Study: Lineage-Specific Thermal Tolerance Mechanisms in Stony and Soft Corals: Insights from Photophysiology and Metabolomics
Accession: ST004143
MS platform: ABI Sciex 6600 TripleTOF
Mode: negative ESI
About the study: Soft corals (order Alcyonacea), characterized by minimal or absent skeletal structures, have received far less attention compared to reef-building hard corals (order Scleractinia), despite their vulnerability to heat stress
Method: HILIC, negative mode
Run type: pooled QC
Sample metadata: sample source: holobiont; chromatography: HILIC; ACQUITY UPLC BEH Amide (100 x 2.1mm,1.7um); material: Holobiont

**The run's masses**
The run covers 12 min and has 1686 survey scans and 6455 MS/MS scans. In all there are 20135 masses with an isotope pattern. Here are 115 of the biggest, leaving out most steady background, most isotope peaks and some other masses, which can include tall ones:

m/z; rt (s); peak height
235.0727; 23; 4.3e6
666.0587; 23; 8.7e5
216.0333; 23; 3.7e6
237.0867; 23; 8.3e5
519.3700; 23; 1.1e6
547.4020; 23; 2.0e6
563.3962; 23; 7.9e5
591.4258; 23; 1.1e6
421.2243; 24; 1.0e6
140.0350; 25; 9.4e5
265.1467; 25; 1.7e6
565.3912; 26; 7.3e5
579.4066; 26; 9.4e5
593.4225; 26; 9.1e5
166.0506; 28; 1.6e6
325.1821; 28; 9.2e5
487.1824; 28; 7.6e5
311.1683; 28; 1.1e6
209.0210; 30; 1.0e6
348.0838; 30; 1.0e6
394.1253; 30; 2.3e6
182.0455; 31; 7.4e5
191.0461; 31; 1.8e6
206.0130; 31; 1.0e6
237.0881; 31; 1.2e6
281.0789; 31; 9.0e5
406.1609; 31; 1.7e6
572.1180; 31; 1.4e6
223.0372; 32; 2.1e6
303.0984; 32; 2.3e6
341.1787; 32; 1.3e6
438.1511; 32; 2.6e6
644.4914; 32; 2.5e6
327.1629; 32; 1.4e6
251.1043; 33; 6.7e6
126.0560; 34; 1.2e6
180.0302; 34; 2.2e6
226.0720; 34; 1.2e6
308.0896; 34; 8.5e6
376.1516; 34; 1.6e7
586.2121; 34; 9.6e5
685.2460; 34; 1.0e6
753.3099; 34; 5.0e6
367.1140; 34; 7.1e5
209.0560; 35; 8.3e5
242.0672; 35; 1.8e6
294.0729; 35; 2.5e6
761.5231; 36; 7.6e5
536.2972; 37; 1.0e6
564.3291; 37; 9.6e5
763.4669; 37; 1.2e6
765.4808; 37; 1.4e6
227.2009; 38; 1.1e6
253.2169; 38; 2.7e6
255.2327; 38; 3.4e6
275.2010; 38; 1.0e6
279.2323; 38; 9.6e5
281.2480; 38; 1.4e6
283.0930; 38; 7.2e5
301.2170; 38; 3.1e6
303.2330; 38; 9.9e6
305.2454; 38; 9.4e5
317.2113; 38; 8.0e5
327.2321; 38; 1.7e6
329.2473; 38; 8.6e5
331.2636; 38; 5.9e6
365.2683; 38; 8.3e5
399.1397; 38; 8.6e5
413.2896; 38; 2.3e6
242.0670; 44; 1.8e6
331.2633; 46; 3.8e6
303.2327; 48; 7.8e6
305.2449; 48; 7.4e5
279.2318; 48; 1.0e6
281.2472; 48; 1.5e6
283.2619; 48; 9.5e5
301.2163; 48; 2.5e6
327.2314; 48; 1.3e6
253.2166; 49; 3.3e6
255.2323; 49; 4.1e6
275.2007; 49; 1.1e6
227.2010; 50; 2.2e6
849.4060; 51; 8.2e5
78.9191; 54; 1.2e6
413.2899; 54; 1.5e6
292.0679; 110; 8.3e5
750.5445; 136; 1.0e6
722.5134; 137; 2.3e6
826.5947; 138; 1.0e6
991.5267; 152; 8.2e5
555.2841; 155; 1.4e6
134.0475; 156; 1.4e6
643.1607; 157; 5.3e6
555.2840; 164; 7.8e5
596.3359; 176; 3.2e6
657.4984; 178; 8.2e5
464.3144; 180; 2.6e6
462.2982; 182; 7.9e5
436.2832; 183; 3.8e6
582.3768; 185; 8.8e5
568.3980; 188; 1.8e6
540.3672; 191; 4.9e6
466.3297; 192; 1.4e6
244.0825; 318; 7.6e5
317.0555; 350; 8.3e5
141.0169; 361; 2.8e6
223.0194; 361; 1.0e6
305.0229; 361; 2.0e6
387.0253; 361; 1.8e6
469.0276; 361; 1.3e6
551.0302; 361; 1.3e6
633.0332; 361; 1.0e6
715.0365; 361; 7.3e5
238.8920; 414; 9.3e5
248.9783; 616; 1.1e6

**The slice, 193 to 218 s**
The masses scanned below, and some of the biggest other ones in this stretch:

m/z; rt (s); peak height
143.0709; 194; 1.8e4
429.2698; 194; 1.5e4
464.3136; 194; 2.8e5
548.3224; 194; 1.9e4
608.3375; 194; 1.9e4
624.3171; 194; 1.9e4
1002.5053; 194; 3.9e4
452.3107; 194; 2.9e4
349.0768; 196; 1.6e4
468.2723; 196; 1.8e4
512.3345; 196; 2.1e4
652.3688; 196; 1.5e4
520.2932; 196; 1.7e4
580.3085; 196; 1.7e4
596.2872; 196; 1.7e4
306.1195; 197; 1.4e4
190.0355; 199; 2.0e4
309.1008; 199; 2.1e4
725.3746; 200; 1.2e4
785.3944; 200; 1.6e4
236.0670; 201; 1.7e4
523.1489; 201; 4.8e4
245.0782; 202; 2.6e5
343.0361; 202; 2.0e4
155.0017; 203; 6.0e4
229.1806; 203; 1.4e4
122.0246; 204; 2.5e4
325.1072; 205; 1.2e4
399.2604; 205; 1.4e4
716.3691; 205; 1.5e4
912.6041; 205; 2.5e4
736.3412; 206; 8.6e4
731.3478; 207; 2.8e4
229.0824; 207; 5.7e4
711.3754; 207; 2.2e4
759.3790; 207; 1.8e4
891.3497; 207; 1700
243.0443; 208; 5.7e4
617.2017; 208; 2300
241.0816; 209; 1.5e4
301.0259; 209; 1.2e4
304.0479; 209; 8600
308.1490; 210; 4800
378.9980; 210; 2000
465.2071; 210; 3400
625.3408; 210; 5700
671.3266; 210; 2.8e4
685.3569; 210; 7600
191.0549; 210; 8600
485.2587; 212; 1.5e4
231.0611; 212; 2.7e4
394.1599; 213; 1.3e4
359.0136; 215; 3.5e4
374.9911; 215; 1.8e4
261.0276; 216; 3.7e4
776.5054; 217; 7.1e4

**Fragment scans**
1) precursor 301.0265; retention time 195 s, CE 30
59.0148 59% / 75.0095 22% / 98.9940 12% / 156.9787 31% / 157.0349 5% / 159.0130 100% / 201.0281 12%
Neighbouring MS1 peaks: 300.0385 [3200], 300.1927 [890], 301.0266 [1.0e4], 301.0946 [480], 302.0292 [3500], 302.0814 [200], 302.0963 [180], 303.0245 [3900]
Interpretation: Fragments with one fitting formula: 75.0095 C2H3O3-, 59.0148 C2H3O2-. No formula scored well. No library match.

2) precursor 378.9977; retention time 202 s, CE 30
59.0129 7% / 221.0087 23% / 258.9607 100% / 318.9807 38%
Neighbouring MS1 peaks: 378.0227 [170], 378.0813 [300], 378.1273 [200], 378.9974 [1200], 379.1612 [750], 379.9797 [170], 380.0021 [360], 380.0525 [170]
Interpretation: Likely inorganic or metal-containing ion. This scan alone may not settle the call.

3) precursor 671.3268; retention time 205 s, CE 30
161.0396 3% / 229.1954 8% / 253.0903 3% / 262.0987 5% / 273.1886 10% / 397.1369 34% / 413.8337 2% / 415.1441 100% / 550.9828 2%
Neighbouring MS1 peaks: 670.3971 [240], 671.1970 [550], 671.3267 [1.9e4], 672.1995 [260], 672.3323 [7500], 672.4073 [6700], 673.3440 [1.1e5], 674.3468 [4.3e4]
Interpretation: Tentative composition C33H51O14-.
Peaks: m/z 415.1441 C15H27O13-; m/z 397.1369 C15H25O12-; m/z 229.1954 C17H25-

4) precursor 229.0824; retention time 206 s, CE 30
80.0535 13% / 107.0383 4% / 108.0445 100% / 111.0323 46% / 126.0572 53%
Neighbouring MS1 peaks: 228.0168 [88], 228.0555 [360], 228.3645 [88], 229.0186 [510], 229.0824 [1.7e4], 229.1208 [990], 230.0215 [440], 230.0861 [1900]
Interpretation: Tentative composition C9H13N2O5-.
Peaks: m/z 126.0572 C6H8NO2- (loss of C3H5NO3); m/z 108.0445 C6H6NO- (loss of C3H7NO4)

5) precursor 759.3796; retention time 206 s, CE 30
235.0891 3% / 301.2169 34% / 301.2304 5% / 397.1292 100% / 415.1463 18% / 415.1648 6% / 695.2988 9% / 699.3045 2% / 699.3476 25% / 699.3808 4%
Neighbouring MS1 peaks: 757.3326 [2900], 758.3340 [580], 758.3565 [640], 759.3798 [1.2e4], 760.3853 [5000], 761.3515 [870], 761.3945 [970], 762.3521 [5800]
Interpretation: No formula scored well. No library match.

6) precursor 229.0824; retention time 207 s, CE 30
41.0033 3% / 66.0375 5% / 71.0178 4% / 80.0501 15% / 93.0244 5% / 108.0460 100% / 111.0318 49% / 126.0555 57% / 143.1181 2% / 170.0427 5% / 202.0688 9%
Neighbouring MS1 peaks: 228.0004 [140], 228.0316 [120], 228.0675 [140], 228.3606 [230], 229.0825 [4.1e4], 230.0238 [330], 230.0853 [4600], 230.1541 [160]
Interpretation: Tentative composition C9H13N2O5-.
Peaks: m/z 126.0555 C6H8NO2- (loss of C3H5NO3); m/z 108.0460 C6H6NO- (loss of C3H7NO4); m/z 80.0501 C5H6N- (loss of C4H7NO5)

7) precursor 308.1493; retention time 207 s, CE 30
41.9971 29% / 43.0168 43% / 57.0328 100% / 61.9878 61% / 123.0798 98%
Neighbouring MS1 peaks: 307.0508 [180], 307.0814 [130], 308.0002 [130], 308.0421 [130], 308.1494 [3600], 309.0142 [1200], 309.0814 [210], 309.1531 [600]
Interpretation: Tentative composition C16H22NO5-. Much of the strong signal is not assigned to this ion.

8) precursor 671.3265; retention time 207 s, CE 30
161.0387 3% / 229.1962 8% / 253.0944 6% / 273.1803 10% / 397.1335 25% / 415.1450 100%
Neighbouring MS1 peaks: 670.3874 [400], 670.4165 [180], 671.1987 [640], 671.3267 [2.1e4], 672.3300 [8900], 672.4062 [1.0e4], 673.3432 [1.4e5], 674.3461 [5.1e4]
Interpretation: Tentative composition C33H51O14-.
Peaks: m/z 415.1450 C15H27O13-; m/z 397.1335 C15H25O12-; m/z 253.0944 C9H17O8-; m/z 229.1962 C17H25-

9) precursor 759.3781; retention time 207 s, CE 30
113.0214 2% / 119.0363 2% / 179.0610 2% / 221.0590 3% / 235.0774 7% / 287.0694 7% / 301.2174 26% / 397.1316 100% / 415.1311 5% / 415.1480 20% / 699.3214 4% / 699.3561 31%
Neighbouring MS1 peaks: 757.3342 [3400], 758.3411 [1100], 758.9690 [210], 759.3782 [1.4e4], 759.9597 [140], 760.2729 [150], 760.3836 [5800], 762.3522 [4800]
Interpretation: Precursor loses C2H4O2 to 699.3561. Ranked ion formulas (unconfirmed): C37H59O16-, score 0.67. The first would be C37H60O16 as [M-H]-. Assuming C37H59O16-: assigned product ions: 699.3561 C35H55O14-, 699.3214 C34H51O15-, 415.1311 C29H19O3-, 301.2174 C20H29O2-, 287.0694 C19H11O3-, 235.0774 C16H11O2-. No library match.

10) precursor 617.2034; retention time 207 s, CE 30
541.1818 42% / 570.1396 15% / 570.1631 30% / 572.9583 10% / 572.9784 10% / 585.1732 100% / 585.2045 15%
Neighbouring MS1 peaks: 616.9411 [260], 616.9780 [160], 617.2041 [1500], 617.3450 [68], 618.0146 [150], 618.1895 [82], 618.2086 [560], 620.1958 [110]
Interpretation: Ranked ion formulas (unconfirmed): C22H37N2O18-, score 0.20. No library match.

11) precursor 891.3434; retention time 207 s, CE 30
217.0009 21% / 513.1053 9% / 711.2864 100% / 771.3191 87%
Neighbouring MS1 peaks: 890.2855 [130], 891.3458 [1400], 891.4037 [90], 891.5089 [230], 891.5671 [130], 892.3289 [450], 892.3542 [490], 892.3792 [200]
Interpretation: Tentative composition C40H59O22-. Another ion of the same compound would help confirm this.
Peaks: m/z 711.2864 C34H47O16- (loss of C6H12O6); m/z 513.1053 C18H25O17-; m/z 217.0009 C7H5O8-

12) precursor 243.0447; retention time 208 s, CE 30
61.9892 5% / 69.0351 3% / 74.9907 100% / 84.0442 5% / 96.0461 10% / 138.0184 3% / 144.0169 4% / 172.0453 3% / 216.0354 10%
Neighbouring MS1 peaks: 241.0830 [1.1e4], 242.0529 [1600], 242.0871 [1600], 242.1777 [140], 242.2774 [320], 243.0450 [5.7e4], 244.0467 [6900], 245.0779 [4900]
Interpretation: Ion C9H11N2O4S-, likely [M-H]- of C9H12N2O4S; structure open. Likely class: Carboxylic acids and derivatives.
Peaks: m/z 216.0354 C8H10NO4S- (loss of HCN); m/z 96.0461 C5H6NO- (loss of C4H5NO3S); m/z 84.0442 C4H6NO- (loss of C5H5NO3S); m/z 74.9907 C2H3OS- (loss of C7H8N2O3)

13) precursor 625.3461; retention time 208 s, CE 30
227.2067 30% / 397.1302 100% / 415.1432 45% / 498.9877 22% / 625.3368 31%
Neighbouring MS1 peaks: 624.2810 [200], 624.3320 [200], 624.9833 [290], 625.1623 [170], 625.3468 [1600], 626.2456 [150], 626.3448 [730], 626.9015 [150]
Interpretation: Tentative composition C29H53O14-. This scan alone may not settle the call. Much of the strong signal is not assigned to this ion.

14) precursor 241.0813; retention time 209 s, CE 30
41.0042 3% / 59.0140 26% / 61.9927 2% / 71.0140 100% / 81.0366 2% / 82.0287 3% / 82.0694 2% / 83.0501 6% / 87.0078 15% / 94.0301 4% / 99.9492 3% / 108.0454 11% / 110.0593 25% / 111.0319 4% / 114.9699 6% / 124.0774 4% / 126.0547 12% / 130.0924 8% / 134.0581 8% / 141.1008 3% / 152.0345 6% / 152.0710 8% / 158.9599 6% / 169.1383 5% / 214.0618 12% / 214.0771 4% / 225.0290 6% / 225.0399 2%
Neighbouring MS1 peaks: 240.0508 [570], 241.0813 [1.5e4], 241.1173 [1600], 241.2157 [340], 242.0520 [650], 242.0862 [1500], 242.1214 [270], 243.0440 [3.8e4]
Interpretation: Tentative composition C10H13N2O5-.
Peaks: m/z 152.0710 C8H10NO2- (loss of C2H3NO3); m/z 152.0345 C7H6NO3- (loss of C3H7NO2); m/z 126.0547 C6H8NO2- (loss of C4H5NO3); m/z 108.0454 C6H6NO- (loss of C4H7NO4); m/z 87.0078 C3H3O3- (loss of C7H10N2O2); m/z 83.0501 C5H7O- (loss of C5H6N2O4); m/z 71.0140 C3H3O2- (loss of C7H10N2O3); m/z 59.0140 C2H3O2- (loss of C8H10N2O3)

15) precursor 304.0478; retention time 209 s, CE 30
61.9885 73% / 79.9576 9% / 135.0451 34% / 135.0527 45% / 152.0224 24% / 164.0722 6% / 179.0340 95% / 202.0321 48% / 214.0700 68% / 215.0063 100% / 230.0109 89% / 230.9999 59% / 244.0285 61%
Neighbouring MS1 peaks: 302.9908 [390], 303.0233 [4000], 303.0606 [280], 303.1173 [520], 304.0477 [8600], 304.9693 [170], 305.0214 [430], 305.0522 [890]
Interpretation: Precursor loses C2H4O2 to 244.0285. Ranked ion formulas (unconfirmed): C11H14NO7S-, score 0.41. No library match.

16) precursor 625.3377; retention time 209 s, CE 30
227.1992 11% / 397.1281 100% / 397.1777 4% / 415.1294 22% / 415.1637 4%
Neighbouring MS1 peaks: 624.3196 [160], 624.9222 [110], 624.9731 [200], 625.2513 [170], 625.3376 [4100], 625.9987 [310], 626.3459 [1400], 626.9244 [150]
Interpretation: Tentative composition C29H53O14-. This scan alone may not settle the call. Much of the strong signal is not assigned to this ion.

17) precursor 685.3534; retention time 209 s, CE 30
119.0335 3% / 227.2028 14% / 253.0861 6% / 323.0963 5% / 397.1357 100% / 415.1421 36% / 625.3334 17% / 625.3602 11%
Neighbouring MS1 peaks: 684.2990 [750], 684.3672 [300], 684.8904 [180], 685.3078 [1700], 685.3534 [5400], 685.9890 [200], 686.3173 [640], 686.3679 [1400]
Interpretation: Precursor loses C2H4O2 to 625.3334. Ranked ion formulas (unconfirmed): C31H58O14P-, score 0.39. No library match.

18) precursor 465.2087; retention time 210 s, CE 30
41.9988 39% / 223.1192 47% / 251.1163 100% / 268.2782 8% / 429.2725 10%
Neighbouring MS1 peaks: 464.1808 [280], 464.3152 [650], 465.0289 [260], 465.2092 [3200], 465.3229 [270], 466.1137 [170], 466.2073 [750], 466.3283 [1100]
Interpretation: Ranked ion formulas (unconfirmed): C19H33N2O11-, score 0.12. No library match.

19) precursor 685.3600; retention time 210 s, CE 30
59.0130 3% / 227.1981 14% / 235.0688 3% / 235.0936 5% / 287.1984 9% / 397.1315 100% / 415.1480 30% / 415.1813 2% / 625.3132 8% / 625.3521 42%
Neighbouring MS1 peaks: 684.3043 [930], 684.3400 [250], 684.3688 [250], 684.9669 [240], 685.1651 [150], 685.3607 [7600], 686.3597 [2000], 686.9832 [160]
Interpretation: Tentative composition C31H57O16-. Another ion of the same compound would help confirm this.
Peaks: m/z 625.3132 C28H49O15- (loss of C3H8O); m/z 415.1480 C15H27O13-; m/z 397.1315 C15H25O12-

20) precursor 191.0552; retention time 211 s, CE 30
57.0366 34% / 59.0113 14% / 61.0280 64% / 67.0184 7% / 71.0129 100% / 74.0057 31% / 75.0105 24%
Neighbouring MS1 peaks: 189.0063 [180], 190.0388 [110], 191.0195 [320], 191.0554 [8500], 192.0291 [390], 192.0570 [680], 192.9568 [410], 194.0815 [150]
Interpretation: Ion formula C7H11O6-; adduct and structure open. This scan alone may not settle the call. Much of the strong signal is not assigned to this ion.

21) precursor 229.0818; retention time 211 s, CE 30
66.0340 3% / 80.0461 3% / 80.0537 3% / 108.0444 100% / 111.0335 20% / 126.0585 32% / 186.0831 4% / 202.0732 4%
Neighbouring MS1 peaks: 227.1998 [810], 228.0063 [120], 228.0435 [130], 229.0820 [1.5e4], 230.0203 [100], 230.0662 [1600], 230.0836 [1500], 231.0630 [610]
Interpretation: Tentative composition C9H13N2O5-.
Peaks: m/z 202.0732 C8H12NO5- (loss of HCN); m/z 108.0444 C6H6NO- (loss of C3H7NO4)

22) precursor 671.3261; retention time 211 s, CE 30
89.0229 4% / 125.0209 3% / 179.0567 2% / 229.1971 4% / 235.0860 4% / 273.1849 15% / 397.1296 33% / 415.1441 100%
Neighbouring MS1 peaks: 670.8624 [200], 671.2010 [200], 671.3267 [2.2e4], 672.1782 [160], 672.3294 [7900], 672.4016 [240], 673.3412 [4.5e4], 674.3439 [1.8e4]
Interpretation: Tentative composition C33H51O14-.
Peaks: m/z 415.1441 C15H27O13-; m/z 273.1849 C18H25O2-; m/z 89.0229 C3H5O3-

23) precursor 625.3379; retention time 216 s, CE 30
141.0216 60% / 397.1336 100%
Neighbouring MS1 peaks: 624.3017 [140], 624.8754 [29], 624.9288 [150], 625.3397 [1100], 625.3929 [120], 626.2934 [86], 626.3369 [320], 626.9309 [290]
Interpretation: Tentative composition C29H53O14-. This scan alone may not settle the call.
Peaks: m/z 397.1336 C15H25O12-

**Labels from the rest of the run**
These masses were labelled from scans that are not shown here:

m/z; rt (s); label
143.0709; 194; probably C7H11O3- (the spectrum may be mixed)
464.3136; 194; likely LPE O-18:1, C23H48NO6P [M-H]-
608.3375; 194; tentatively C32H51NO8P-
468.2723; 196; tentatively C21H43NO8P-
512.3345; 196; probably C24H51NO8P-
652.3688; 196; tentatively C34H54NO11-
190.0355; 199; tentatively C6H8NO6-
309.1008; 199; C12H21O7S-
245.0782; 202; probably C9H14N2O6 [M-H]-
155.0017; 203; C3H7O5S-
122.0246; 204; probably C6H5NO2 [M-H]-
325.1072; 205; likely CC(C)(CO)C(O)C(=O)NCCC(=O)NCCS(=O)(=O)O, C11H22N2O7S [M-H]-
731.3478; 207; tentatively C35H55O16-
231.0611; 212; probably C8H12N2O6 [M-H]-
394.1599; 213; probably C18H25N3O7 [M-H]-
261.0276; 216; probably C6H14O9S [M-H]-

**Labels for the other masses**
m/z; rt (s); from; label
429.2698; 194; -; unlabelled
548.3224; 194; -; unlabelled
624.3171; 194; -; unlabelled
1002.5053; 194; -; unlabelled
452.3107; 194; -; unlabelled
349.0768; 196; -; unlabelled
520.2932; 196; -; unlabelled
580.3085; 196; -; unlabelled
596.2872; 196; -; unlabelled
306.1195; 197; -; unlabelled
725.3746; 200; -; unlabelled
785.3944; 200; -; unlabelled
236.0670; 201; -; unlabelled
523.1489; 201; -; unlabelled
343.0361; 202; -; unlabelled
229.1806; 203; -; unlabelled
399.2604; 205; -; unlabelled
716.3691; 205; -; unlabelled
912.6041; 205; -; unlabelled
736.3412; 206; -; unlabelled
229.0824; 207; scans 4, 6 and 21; tentatively C9H13N2O5-
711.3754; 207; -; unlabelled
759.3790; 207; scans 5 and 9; unlabelled
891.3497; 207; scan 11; tentatively C40H59O22-
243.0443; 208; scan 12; probably C9H12N2O4S [M-H]-
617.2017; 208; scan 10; unlabelled
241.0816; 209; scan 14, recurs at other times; tentatively C10H13N2O5- (perhaps background, or a peak's tail)
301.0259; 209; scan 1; unlabelled
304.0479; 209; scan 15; unlabelled
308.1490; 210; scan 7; tentatively C16H22NO5- (the spectrum may be mixed)
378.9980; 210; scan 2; probably an inorganic or metal-containing ion
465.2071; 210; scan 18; unlabelled
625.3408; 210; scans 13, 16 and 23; tentatively C29H53O14- (the spectrum may be mixed)
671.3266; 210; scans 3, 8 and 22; tentatively C33H51O14-
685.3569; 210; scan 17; unlabelled
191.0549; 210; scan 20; probably C7H11O6- (the spectrum may be mixed)
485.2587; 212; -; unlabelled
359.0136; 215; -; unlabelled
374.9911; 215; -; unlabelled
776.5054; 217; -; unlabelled